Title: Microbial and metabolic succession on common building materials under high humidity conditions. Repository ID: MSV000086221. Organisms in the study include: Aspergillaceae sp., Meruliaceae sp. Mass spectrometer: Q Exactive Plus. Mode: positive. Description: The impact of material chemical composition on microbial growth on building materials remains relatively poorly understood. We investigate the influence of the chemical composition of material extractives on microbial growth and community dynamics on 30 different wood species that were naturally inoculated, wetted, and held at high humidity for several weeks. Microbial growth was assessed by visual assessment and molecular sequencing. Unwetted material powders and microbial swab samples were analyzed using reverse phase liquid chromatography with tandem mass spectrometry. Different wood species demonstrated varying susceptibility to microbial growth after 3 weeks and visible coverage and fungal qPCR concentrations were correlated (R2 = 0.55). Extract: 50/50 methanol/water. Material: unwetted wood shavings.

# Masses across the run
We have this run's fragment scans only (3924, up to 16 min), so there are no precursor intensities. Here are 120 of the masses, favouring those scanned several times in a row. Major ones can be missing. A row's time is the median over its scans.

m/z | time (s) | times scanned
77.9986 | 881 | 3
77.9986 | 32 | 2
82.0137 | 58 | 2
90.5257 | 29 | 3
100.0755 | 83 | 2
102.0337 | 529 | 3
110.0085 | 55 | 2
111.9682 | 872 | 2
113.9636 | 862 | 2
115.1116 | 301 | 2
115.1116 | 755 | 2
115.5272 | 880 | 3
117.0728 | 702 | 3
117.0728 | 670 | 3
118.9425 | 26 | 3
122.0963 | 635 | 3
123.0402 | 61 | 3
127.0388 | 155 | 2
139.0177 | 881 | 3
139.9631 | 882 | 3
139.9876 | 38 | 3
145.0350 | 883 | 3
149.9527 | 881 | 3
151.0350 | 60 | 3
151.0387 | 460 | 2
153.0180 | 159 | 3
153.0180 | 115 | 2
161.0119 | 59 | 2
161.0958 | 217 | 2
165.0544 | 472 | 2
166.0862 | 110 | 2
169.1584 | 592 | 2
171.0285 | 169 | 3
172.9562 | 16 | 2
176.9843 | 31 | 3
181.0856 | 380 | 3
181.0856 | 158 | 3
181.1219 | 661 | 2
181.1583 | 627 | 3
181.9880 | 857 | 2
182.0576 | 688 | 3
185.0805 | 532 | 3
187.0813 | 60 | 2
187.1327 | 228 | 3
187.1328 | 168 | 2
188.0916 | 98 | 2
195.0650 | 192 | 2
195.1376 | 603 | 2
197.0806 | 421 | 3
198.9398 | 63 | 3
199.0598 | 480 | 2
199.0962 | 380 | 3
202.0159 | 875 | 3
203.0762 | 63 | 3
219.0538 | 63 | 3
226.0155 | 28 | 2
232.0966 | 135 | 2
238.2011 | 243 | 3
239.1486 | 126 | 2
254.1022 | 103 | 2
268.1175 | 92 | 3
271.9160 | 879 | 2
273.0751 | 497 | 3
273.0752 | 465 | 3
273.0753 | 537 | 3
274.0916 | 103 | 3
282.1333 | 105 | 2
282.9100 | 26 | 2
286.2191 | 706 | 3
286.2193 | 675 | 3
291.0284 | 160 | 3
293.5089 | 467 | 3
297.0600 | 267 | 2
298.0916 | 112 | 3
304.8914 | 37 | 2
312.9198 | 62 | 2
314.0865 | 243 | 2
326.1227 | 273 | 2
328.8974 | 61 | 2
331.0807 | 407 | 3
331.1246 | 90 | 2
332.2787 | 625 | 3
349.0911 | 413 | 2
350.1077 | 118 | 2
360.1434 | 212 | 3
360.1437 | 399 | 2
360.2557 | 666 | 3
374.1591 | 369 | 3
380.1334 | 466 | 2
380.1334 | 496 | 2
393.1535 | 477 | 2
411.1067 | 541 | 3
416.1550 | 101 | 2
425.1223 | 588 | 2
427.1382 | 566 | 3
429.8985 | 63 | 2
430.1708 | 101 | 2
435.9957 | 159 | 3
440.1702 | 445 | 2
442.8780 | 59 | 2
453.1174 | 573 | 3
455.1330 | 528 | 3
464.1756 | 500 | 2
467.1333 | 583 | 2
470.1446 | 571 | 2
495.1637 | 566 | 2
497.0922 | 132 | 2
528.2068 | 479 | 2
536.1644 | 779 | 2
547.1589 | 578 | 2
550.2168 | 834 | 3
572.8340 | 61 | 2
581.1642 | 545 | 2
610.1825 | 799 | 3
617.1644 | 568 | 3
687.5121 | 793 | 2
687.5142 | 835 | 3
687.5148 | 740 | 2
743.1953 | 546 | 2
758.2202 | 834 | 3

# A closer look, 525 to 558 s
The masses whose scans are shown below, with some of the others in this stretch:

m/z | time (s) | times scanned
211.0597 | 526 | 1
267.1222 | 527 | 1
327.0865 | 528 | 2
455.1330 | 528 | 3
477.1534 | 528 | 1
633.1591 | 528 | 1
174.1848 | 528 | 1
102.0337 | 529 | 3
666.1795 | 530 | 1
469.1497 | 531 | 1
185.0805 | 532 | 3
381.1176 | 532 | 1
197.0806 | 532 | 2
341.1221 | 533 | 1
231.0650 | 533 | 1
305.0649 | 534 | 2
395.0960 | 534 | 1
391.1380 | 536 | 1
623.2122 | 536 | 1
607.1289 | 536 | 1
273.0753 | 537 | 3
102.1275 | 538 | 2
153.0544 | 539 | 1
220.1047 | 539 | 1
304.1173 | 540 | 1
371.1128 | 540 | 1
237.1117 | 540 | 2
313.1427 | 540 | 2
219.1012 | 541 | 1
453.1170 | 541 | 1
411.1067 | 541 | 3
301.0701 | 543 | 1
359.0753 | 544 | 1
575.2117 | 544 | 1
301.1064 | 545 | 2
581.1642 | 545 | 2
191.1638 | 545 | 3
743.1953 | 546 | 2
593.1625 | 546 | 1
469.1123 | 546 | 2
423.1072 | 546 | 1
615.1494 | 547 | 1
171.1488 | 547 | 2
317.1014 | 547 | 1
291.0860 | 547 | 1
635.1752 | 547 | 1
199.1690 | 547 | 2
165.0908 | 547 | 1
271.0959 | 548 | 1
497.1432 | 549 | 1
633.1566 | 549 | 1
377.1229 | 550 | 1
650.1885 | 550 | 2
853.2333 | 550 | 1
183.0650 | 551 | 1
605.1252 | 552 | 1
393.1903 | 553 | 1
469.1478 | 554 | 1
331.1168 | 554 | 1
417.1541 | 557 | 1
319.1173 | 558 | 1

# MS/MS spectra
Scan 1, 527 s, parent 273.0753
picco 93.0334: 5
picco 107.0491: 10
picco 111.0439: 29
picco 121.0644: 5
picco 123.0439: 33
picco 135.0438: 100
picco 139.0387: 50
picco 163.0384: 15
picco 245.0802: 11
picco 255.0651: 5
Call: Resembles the [M+H]+ spectrum of Dihydrodaidzein (O=C1c2ccc(O)cc2OCC1c1ccc(O)cc1, m/z 257.0808); the precursor differs by +O. That gives C15H12O5 ([M+H]+). Suggests an extra oxygen (hydroxylated or oxidized form). The link is tentative.
Peak formulas, by exact mass: 93.0334 = C6H5O+ (loss of C9H8O4) | 107.0491 = C7H7O+ (loss of C8H6O4) | 111.0439 = C6H7O2+ (loss of C9H6O3) | 121.0644 = C8H9O+ (loss of C7H4O4) | 123.0439 = C7H7O2+ (loss of C8H6O3) | 135.0438 = C8H7O2+ (loss of C7H6O3) | 139.0387 = C7H7O3+ (loss of C8H6O2) | 163.0384 = C9H7O3+ (loss of C6H6O2) | 245.0802 = C14H13O4+ (loss of CO) | 255.0651 = C15H11O4+ (loss of H2O)

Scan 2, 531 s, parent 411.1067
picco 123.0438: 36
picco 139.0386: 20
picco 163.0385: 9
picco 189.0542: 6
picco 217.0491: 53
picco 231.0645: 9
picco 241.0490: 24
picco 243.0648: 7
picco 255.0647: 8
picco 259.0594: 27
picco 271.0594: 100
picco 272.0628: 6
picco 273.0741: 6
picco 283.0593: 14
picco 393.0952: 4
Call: Ion formula C22H19O8+; adduct and structure open. (p = 1.00).
Peak formulas, by exact mass: 123.0438 = C7H7O2+ | 139.0386 = C7H7O3+ | 163.0385 = C9H7O3+ | 189.0542 = C11H9O3+ | 217.0491 = C12H9O4+ (loss of C10H10O4) | 231.0645 = C13H11O4+ (loss of C9H8O4) | 241.0490 = C14H9O4+ (loss of C8H10O4) | 243.0648 = C14H11O4+ (loss of C8H8O4) | 255.0647 = C15H11O4+ (loss of C7H8O4) | 259.0594 = C14H11O5+ (loss of C8H8O3) | 271.0594 = C15H11O5+ (loss of C7H8O3) | 273.0741 = C15H13O5+ (loss of C7H6O3) | 283.0593 = C16H11O5+ (loss of C6H8O3)

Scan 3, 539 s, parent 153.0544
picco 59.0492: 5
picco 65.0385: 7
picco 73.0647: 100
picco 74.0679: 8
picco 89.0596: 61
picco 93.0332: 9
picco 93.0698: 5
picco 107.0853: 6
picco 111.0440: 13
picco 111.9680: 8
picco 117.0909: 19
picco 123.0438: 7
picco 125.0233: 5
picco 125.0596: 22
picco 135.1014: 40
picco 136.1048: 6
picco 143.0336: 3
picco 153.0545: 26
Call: Ion formula C8H9O3+; adduct and structure open. Possibly formed in the source.

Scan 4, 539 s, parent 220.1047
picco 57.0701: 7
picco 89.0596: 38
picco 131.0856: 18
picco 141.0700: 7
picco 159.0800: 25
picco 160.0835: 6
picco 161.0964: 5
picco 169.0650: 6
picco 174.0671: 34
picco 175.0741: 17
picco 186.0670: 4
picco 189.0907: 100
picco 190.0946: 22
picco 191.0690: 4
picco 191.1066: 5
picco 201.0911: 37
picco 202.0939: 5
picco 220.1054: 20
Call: Likely formula C13H14O3 ([M+H]+, ion C13H15O3+). The selected precursor is its M+1 isotope peak. (p = 0.84)

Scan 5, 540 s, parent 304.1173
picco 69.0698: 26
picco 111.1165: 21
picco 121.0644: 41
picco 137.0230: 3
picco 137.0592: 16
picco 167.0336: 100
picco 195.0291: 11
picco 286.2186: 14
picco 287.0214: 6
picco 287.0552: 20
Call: Tentative composition C16H18NO5+. (p = 0.82).
Peak formulas, by exact mass: 69.0698 = C5H9+ | 121.0644 = C8H9O+ (loss of C8H9NO4) | 137.0592 = C8H9O2+ (loss of C8H9NO3) | 167.0336 = C8H7O4+ (loss of C8H11NO) | 195.0291 = C9H7O5+ (loss of C7H11N)

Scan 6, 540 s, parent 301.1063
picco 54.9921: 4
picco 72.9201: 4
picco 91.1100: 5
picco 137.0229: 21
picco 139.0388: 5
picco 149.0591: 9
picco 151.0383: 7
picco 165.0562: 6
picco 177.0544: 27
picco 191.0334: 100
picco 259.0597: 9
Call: Tentative composition C17H17O5+. (p = 0.72).
Peak formulas, by exact mass: 137.0229 = C7H5O3+ (loss of C10H12O2) | 139.0388 = C7H7O3+ (loss of C10H10O2) | 149.0591 = C9H9O2+ (loss of C8H8O3) | 151.0383 = C8H7O3+ (loss of C9H10O2) | 177.0544 = C10H9O3+ (loss of C7H8O2) | 191.0334 = C10H7O4+ (loss of C7H10O) | 259.0597 = C14H11O5+ (loss of C3H6)
Candidates for C17H16O5 [M+H]+, with the chance of each: 4-Hydroxyhomopterocarpin, COc1ccc2c(c1)OC1c3ccc(OC)c(O)c3OCC21: 20% | 8-Hydroxy-3,9-dimethoxypterocarpan, COc1ccc2c(c1)OCC1c3cc(O)c(OC)cc3OC21: 4% | not listed: 76%

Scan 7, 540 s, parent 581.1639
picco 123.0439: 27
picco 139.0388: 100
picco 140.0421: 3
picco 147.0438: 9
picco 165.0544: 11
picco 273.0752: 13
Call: Ion formula C30H29O12+; adduct and structure open. (p = 0.99). Likely class: Flavonoids.
Peak formulas, by exact mass: 123.0439 = C7H7O2+ | 139.0388 = C7H7O3+ | 147.0438 = C9H7O2+ | 165.0544 = C9H9O3+ | 273.0752 = C15H13O5+

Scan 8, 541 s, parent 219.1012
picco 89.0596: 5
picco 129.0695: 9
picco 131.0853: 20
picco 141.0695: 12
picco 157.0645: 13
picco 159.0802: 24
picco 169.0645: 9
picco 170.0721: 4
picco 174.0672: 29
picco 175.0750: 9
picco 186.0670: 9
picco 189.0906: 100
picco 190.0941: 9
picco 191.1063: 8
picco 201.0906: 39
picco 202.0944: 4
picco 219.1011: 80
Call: Ion formula C13H15O3+; adduct and structure open. (p = 1.00).
Peak formulas, by exact mass: 129.0695 = C10H9+ (loss of C3H6O3) | 131.0853 = C10H11+ (loss of C3H4O3) | 141.0695 = C11H9+ (loss of C2H6O3) | 157.0645 = C11H9O+ (loss of C2H6O2) | 159.0802 = C11H11O+ (loss of C2H4O2) | 169.0645 = C12H9O+ | 174.0672 = C11H10O2+• | 175.0750 = C11H11O2+ (loss of C2H4O) | 189.0906 = C12H13O2+ (loss of CH2O) | 191.1063 = C12H15O2+ (loss of CO) | 201.0906 = C13H13O2+ (loss of H2O) | 219.1011 = C13H15O3+ (precursor)

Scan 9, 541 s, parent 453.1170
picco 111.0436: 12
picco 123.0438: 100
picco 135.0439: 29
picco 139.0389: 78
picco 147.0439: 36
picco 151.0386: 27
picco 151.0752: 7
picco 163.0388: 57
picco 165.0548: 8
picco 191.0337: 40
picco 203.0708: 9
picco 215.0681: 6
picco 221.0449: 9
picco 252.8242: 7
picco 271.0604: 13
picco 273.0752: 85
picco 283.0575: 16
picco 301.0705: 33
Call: Likely formula C24H20O9 ([M+H]+, ion C24H21O9+). (p = 0.96). Likely class: Flavonoids.
Peak formulas, by exact mass: 111.0436 = C6H7O2+ | 123.0438 = C7H7O2+ | 135.0439 = C8H7O2+ | 139.0389 = C7H7O3+ | 147.0439 = C9H7O2+ | 151.0386 = C8H7O3+ | 151.0752 = C9H11O2+ | 163.0388 = C9H7O3+ | 165.0548 = C9H9O3+ | 191.0337 = C10H7O4+ | 203.0708 = C12H11O3+ | 221.0449 = C11H9O5+ | 271.0604 = C15H11O5+ (loss of C9H10O4) | 273.0752 = C15H13O5+ (loss of C9H8O4) | 301.0705 = C16H13O6+ (loss of C8H8O3)
Candidates for C24H20O9 [M+H]+, with the chance of each: Cinchonain-Ib, O=C1CC(c2ccc(O)c(O)c2)c2c(cc(O)c3c2OC(c2ccc(O)c(O)c2)C(O)C3)O1: 23% | O=C(C=Cc1ccc(O)c(O)c1)OC1Cc2c(O)cc(O)cc2OC1c1ccc(O)c(O)c1: 5% | cinchonain Id, O=C1CC(c2ccc(O)c(O)c2)c2c(O)cc3c(c2O1)CC(O)C(c1ccc(O)c(O)c1)O3: 4% | CC(=O)Oc1ccccc1C(=O)OC1Cc2c(O)cc(O)cc2OC1c1ccc(O)c(O)c1: 4% | not listed: 64%

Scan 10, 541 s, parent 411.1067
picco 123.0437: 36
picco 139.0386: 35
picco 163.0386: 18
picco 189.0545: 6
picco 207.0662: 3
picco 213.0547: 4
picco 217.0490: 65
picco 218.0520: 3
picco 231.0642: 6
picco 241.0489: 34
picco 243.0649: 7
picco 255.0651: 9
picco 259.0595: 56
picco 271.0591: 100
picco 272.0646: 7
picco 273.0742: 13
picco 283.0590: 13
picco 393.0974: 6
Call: Ion formula C22H19O8+; adduct and structure open. (p = 1.00).
Peak formulas, by exact mass: 123.0437 = C7H7O2+ | 139.0386 = C7H7O3+ | 163.0386 = C9H7O3+ | 189.0545 = C11H9O3+ | 217.0490 = C12H9O4+ (loss of C10H10O4) | 231.0642 = C13H11O4+ (loss of C9H8O4) | 241.0489 = C14H9O4+ (loss of C8H10O4) | 243.0649 = C14H11O4+ (loss of C8H8O4) | 255.0651 = C15H11O4+ (loss of C7H8O4) | 259.0595 = C14H11O5+ (loss of C8H8O3) | 271.0591 = C15H11O5+ (loss of C7H8O3) | 273.0742 = C15H13O5+ (loss of C7H6O3) | 283.0590 = C16H11O5+ (loss of C6H8O3) | 393.0974 = C22H17O7+ (loss of H2O)

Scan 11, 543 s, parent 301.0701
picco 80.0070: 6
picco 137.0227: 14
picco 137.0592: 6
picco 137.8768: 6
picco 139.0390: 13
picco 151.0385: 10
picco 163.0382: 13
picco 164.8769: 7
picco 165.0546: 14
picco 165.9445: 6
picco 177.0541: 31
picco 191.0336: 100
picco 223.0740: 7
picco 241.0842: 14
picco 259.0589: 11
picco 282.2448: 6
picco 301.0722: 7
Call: Ion formula C16H13O6+; adduct and structure open. (p = 0.99).
Peak formulas, by exact mass: 137.0227 = C7H5O3+ (loss of C9H8O3) | 137.0592 = C8H9O2+ (loss of C8H4O4) | 139.0390 = C7H7O3+ (loss of C9H6O3) | 151.0385 = C8H7O3+ (loss of C8H6O3) | 163.0382 = C9H7O3+ (loss of C7H6O3) | 165.0546 = C9H9O3+ (loss of C7H4O3) | 177.0541 = C10H9O3+ (loss of C6H4O3) | 191.0336 = C10H7O4+ (loss of C6H6O2) | 223.0740 = C15H11O2+ (loss of CH2O4) | 259.0589 = C14H11O5+ (loss of C2H2O) | 301.0722 = C16H13O6+ (precursor)

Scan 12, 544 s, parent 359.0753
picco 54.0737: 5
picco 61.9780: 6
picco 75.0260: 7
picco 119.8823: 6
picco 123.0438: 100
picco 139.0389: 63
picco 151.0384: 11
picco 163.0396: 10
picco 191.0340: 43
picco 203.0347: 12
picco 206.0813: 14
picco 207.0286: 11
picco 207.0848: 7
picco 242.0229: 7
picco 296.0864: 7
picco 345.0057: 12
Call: Ion formula C18H15O8+; adduct and structure open. (p = 0.96).
Peak formulas, by exact mass: 123.0438 = C7H7O2+ | 139.0389 = C7H7O3+ | 151.0384 = C8H7O3+ | 163.0396 = C9H7O3+ (loss of C9H8O5) | 191.0340 = C10H7O4+ (loss of C8H8O4) | 207.0286 = C10H7O5+ (loss of C8H8O3)
Candidates for C18H14O8 [M+H]+, with the chance of each: O=c1oc2cc(O)c3c(c2cc1O)OC(c1ccc(O)c(O)c1)C(O)C3: 14% | not listed: 86%

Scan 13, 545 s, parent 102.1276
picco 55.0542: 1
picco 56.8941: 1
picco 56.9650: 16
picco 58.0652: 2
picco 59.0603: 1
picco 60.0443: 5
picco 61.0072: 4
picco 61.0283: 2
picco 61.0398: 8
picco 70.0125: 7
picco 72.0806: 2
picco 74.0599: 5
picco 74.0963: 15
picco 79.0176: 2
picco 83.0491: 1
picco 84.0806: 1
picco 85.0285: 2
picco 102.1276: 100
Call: Ion formula C6H16N+; adduct and structure open.

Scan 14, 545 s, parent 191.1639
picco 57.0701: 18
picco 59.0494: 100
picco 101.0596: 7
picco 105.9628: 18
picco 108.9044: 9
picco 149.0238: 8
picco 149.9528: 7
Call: Likely formula C10H22O3 ([M+H]+, ion C10H23O3+). (p = 0.92). Likely class: Organooxygen compounds.
Peak formulas, by exact mass: 57.0701 = C4H9+ (loss of C6H14O3) | 59.0494 = C3H7O+ (loss of C7H16O2) | 101.0596 = C5H9O2+
Candidates for C10H22O3 [M+H]+, with the chance of each: 1-(1-butoxypropan-2-yloxy)propan-2-ol, CCCCOCC(C)OCC(C)O: 20% | 2-(2-butoxypropoxy)propan-1-ol, CCCCOC(C)COC(C)CO: 4% | not listed: 76%

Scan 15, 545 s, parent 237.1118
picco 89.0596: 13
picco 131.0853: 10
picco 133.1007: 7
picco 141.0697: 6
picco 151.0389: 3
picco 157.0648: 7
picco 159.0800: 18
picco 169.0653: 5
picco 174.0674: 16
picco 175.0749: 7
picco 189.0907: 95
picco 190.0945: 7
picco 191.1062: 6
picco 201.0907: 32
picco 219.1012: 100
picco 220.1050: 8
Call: Likely formula C13H16O4 ([M+H]+, ion C13H17O4+). (p = 0.99).
Peak formulas, by exact mass: 89.0596 = C4H9O2+ (loss of C9H8O2) | 131.0853 = C10H11+ (loss of C3H6O4) | 133.1007 = C10H13+ (loss of C3H4O4) | 141.0697 = C11H9+ | 157.0648 = C11H9O+ | 159.0800 = C11H11O+ (loss of C2H6O3) | 169.0653 = C12H9O+ | 174.0674 = C11H10O2+• | 175.0749 = C11H11O2+ (loss of C2H6O2) | 189.0907 = C12H13O2+ (loss of CH4O2) | 191.1062 = C12H15O2+ (loss of CH2O2) | 201.0907 = C13H13O2+ (loss of 2 H2O) | 219.1012 = C13H15O3+ (loss of H2O)
Candidates for C13H16O4 [M+H]+, with the chance of each: COc1cc(C2OCC3COCC32)ccc1O: 29% | COc1cc(C23COCC2COC3)ccc1O: 14% | not listed: 57%

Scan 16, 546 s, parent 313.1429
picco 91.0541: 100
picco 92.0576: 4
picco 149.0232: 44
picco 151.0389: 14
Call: Benzyl butyl phthalate, CCCCOC(=O)c1ccccc1C(=O)OCc1ccccc1 or a close isomer (C19H20O4, [M+H]+). (p = 0.97). Likely class: Benzene and substituted derivatives.
Peak formulas, by exact mass: 91.0541 = C7H7+ | 149.0232 = C8H5O3+ (loss of C11H16O) | 151.0389 = C8H7O3+ (loss of C11H14O)
Candidates for C19H20O4 [M+H]+, with the chance of each: Benzyl butyl phthalate, CCCCOC(=O)c1ccccc1C(=O)OCc1ccccc1: 42% | not listed: 58%

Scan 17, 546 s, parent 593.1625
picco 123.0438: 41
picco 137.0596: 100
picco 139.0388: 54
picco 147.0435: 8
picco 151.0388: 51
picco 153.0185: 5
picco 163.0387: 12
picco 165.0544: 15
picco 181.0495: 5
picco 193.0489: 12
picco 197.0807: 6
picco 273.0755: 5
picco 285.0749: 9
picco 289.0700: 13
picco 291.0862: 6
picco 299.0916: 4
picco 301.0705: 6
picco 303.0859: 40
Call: Likely formula C31H28O12 ([M+H]+, ion C31H29O12+). (p = 0.96). Likely class: Flavonoids.
Peak formulas, by exact mass: 123.0438 = C7H7O2+ | 137.0596 = C8H9O2+ | 139.0388 = C7H7O3+ | 147.0435 = C9H7O2+ | 151.0388 = C8H7O3+ | 153.0185 = C7H5O4+ | 163.0387 = C9H7O3+ | 165.0544 = C9H9O3+ | 181.0495 = C9H9O4+ | 193.0489 = C10H9O4+ | 197.0807 = C10H13O4+ | 273.0755 = C15H13O5+ | 285.0749 = C16H13O5+ | 289.0700 = C15H13O6+ | 291.0862 = C15H15O6+ | 299.0916 = C17H15O5+ | 301.0705 = C16H13O6+ | 303.0859 = C16H15O6+
Candidates for C31H28O12 [M+H]+, with the chance of each: 8,8'-Methylenebiscatechin, Oc1ccc(C2Oc3c(Cc4c(O)cc(O)c5c4OC(c4ccc(O)c(O)c4)C(O)C5)c(O)cc(O)c3CC2O)cc1O: 10% | Oc1ccc(C2Oc3cc(O)c(Cc4c(O)cc(O)c5c4OC(c4ccc(O)c(O)c4)C(O)C5)c(O)c3CC2O)cc1O: 9% | Oc1ccc(C2Oc3cc(O)c(Cc4c(O)cc5c(c4O)CC(O)C(c4ccc(O)c(O)c4)O5)c(O)c3CC2O)cc1O: 8% | not listed: 73%

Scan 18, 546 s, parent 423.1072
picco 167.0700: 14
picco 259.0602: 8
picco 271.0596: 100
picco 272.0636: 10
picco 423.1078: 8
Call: Likely formula C23H18O8 ([M+H]+, ion C23H19O8+). (p = 0.92).
Peak formulas, by exact mass: 167.0700 = C9H11O3+ | 259.0602 = C14H11O5+ (loss of C9H8O3) | 271.0596 = C15H11O5+ (loss of C8H8O3) | 423.1078 = C23H19O8+ (precursor)

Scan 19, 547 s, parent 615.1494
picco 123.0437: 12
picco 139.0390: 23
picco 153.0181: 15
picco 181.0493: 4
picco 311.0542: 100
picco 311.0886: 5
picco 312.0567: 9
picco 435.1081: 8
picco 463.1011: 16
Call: Low-mass fragments fit 139.0390 C7H7O3+, 123.0437 C7H7O2+.

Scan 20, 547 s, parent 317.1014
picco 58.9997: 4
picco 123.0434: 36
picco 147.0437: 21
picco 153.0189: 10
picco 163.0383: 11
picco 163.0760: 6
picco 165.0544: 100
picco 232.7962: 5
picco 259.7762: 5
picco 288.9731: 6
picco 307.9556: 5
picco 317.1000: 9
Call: Likely formula C17H16O6 ([M+H]+, ion C17H17O6+). (p = 0.85).
Peak formulas, by exact mass: 123.0434 = C7H7O2+ (loss of C10H10O4) | 147.0437 = C9H7O2+ (loss of C8H10O4) | 153.0189 = C7H5O4+ (loss of C10H12O2) | 163.0383 = C9H7O3+ (loss of C8H10O3) | 163.0760 = C10H11O2+ (loss of C7H6O4) | 165.0544 = C9H9O3+ (loss of C8H8O3) | 317.1000 = C17H17O6+ (precursor)

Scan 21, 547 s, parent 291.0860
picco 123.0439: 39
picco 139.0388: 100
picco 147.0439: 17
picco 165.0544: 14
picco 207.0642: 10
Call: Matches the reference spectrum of epicatechin. Formula C15H14O6, ion [M+H]+, structure Oc1cc(O)c2c(c1)OC(c1ccc(O)c(O)c1)C(O)C2. The spectrum does not separate it from 3`,4,4`,5,7-Pentahydroxyflavan (Oc1cc(O)c2c(c1)OC(c1ccc(O)c(O)c1)CC2O). Belongs to Phenylpropanoids and polyketides > Flavonoids.
Peak formulas, by exact mass: 123.0439 = C7H7O2+ (loss of C8H8O4) | 139.0388 = C7H7O3+ (loss of C8H8O3) | 147.0439 = C9H7O2+ (loss of C6H8O4) | 165.0544 = C9H9O3+ (loss of C6H6O3) | 207.0642 = C11H11O4+ (loss of C4H4O2)

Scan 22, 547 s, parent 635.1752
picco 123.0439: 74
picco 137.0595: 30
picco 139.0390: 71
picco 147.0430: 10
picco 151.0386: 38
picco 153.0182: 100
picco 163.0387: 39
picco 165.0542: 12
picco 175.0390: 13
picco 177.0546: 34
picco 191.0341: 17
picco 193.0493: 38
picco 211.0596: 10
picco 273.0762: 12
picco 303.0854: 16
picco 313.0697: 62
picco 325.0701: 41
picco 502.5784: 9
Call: Likely formula C33H30O13 ([M+H]+, ion C33H31O13+). (p = 0.90).
Peak formulas, by exact mass: 123.0439 = C7H7O2+ | 137.0595 = C8H9O2+ | 139.0390 = C7H7O3+ | 147.0430 = C9H7O2+ | 151.0386 = C8H7O3+ | 153.0182 = C7H5O4+ | 163.0387 = C9H7O3+ | 165.0542 = C9H9O3+ | 175.0390 = C10H7O3+ | 177.0546 = C10H9O3+ | 191.0341 = C10H7O4+ | 193.0493 = C10H9O4+ | 211.0596 = C10H11O5+ | 273.0762 = C15H13O5+ | 303.0854 = C16H15O6+ | 313.0697 = C17H13O6+ | 325.0701 = C18H13O6+

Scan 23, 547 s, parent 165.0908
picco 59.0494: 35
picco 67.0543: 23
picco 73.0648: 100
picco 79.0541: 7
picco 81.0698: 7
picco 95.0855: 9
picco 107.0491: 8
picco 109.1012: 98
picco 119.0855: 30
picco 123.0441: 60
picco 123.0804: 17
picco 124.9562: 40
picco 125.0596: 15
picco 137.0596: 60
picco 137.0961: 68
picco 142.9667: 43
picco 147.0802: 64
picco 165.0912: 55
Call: Ion formula C10H13O2+; adduct and structure open. (p = 1.00).
Peak formulas, by exact mass: 59.0494 = C3H7O+ (loss of C7H6O) | 67.0543 = C5H7+ (loss of C5H6O2) | 73.0648 = C4H9O+ (loss of C6H4O) | 79.0541 = C6H7+ (loss of C4H6O2) | 81.0698 = C6H9+ (loss of C4H4O2) | 95.0855 = C7H11+ (loss of C3H2O2) | 107.0491 = C7H7O+ (loss of C3H6O) | 109.1012 = C8H13+ (loss of C2O2) | 119.0855 = C9H11+ (loss of CH2O2) | 123.0441 = C7H7O2+ (loss of C3H6) | 123.0804 = C8H11O+ (loss of C2H2O) | 125.0596 = C7H9O2+ (loss of C3H4) | 137.0596 = C8H9O2+ (loss of C2H4) | 137.0961 = C9H13O+ (loss of CO) | 147.0802 = C10H11O+ (loss of H2O) | 165.0912 = C10H13O2+ (precursor)

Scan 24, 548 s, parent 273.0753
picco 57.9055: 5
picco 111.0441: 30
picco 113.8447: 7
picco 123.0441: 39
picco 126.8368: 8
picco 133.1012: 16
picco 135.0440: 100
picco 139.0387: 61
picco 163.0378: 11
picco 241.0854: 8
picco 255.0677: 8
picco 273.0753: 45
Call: Ion formula C15H13O5+; adduct and structure open. (p = 1.00).
Peak formulas, by exact mass: 111.0441 = C6H7O2+ (loss of C9H6O3) | 123.0441 = C7H7O2+ (loss of C8H6O3) | 135.0440 = C8H7O2+ (loss of C7H6O3) | 139.0387 = C7H7O3+ (loss of C8H6O2) | 163.0378 = C9H7O3+ (loss of C6H6O2) | 273.0753 = C15H13O5+ (precursor)

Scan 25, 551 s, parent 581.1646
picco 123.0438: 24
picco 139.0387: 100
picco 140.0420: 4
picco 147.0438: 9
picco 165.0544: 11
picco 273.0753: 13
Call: Ion formula C30H29O12+; adduct and structure open. (p = 0.99). Likely class: Flavonoids.
Peak formulas, by exact mass: 123.0438 = C7H7O2+ | 139.0387 = C7H7O3+ | 147.0438 = C9H7O2+ | 165.0544 = C9H9O3+ | 273.0753 = C15H13O5+

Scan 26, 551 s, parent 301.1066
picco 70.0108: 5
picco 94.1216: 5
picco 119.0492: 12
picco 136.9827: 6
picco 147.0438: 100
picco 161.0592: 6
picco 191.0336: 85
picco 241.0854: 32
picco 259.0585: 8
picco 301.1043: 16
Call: Tentative composition C17H17O5+. (p = 0.84).
Peak formulas, by exact mass: 119.0492 = C8H7O+ (loss of C9H10O4) | 147.0438 = C9H7O2+ (loss of C8H10O3) | 161.0592 = C10H9O2+ (loss of C7H8O3) | 191.0336 = C10H7O4+ (loss of C7H10O) | 241.0854 = C15H13O3+ (loss of C2H4O2) | 259.0585 = C14H11O5+ (loss of C3H6) | 301.1043 = C17H17O5+ (precursor)
Candidates for C17H16O5 [M+H]+, with the chance of each: methyl 4-(2-hydroxy-5-phenoxyphenyl)-4-oxobutanoate, COC(=O)CCC(=O)c1cc(Oc2ccccc2)ccc1O: 14% | CCOc1ccccc1C=CC(=O)C1C(=O)C=C(C)OC1=O: 5% | not listed: 81%

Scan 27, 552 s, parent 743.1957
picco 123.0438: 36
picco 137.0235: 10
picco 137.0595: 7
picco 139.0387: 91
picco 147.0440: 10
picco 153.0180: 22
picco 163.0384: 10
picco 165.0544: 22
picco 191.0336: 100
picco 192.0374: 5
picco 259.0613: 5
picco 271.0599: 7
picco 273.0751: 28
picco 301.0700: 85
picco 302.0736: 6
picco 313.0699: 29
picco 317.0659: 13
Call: Low-mass fragments fit 139.0387 C7H7O3+, 123.0438 C7H7O2+. Ranked ion formulas (unconfirmed): C31H39N2O17S+ 0.39.

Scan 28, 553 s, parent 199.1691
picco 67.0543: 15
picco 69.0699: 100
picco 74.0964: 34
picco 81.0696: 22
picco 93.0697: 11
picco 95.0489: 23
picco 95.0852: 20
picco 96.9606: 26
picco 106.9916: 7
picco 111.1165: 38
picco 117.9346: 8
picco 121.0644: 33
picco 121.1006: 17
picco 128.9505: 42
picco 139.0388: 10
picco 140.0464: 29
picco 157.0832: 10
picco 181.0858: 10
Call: Ion formula C12H23O2+; adduct and structure open. (p = 0.91).
Peak formulas, by exact mass: 67.0543 = C5H7+ (loss of C7H16O2) | 69.0699 = C5H9+ (loss of C7H14O2) | 81.0696 = C6H9+ (loss of C6H14O2) | 93.0697 = C7H9+ | 95.0489 = C6H7O+ | 95.0852 = C7H11+ (loss of C5H12O2) | 111.1165 = C8H15+ (loss of C4H8O2) | 121.1006 = C9H13+

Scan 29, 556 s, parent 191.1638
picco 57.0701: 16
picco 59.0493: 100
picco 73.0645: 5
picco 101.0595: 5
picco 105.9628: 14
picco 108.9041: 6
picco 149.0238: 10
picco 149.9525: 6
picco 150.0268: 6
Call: Likely formula C10H22O3 ([M+H]+, ion C10H23O3+). (p = 0.92). Likely class: Organooxygen compounds.
Peak formulas, by exact mass: 57.0701 = C4H9+ (loss of C6H14O3) | 59.0493 = C3H7O+ (loss of C7H16O2) | 73.0645 = C4H9O+ (loss of C6H14O2) | 101.0595 = C5H9O2+
Candidates for C10H22O3 [M+H]+, with the chance of each: 1-(1-butoxypropan-2-yloxy)propan-2-ol, CCCCOCC(C)OCC(C)O: 20% | 2-(2-butoxypropoxy)propan-1-ol, CCCCOC(C)COC(C)CO: 4% | not listed: 76%

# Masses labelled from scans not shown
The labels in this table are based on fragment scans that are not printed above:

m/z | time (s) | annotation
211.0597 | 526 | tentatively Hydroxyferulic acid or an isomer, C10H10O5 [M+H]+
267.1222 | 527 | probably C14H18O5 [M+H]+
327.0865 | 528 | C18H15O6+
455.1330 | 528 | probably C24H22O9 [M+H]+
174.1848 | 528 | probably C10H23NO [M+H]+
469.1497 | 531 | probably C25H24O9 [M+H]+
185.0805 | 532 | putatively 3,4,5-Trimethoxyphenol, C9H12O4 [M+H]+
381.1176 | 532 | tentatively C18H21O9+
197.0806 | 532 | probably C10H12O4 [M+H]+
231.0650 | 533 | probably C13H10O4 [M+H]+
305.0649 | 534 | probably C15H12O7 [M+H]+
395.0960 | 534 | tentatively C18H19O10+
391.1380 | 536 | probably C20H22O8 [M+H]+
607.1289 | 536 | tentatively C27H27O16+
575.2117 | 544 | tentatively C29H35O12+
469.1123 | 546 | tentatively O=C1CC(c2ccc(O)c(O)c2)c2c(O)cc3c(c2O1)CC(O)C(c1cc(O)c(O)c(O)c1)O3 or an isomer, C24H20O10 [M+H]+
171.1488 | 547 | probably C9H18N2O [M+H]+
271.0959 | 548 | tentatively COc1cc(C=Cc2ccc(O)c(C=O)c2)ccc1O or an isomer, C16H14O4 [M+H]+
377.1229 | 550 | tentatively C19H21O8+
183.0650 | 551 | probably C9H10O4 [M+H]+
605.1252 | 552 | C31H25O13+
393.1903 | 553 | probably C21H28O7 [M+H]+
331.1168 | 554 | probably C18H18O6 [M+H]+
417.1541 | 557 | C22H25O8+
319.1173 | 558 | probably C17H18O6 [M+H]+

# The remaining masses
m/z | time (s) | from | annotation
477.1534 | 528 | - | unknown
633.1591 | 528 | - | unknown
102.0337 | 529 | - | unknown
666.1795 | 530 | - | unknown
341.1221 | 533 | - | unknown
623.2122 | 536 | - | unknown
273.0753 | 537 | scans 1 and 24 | probably C15H12O5 [M+H]+
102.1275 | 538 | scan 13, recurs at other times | probably C6H16N+ (perhaps background, or a peak's tail)
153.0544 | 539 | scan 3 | probably C8H9O3+
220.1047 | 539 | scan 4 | perhaps an isotope peak of C13H15O3+
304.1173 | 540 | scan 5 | tentatively C16H18NO5+
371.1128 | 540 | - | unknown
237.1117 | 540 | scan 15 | probably C13H16O4 [M+H]+
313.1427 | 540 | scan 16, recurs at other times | Benzyl butyl phthalate or an isomer, C19H20O4 [M+H]+, usually a lab contaminant (perhaps background, or a peak's tail)
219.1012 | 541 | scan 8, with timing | probably [M+H-H2O]+ of the molecule that gives 237.1117 (C13H16O4)
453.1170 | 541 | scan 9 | probably C24H20O9 [M+H]+
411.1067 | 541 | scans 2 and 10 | C22H19O8+
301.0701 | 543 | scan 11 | C16H13O6+
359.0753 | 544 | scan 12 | C18H15O8+
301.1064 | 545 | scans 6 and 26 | tentatively C17H17O5+
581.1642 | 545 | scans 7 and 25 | C30H29O12+
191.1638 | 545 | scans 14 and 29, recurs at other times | probably C10H22O3 [M+H]+ (perhaps background, or a peak's tail)
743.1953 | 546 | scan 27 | unknown
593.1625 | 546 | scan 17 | probably C31H28O12 [M+H]+
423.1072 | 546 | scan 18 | probably C23H18O8 [M+H]+
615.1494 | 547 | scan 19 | unknown
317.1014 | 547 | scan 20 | probably C17H16O6 [M+H]+
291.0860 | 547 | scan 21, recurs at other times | putatively epicatechin or an isomer, C15H14O6 [M+H]+ (perhaps background, or a peak's tail)
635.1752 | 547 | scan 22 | probably C33H30O13 [M+H]+
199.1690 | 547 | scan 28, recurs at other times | C12H23O2+ (perhaps background, or a peak's tail)
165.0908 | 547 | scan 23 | C10H13O2+
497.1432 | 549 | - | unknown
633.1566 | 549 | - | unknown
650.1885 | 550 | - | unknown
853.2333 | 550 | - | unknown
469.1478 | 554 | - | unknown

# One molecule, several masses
- At 540 s, 2 masses probably come from one molecule, C13H16O4: 237.1117 [M+H]+ and 219.1012 [M+H-H2O]+.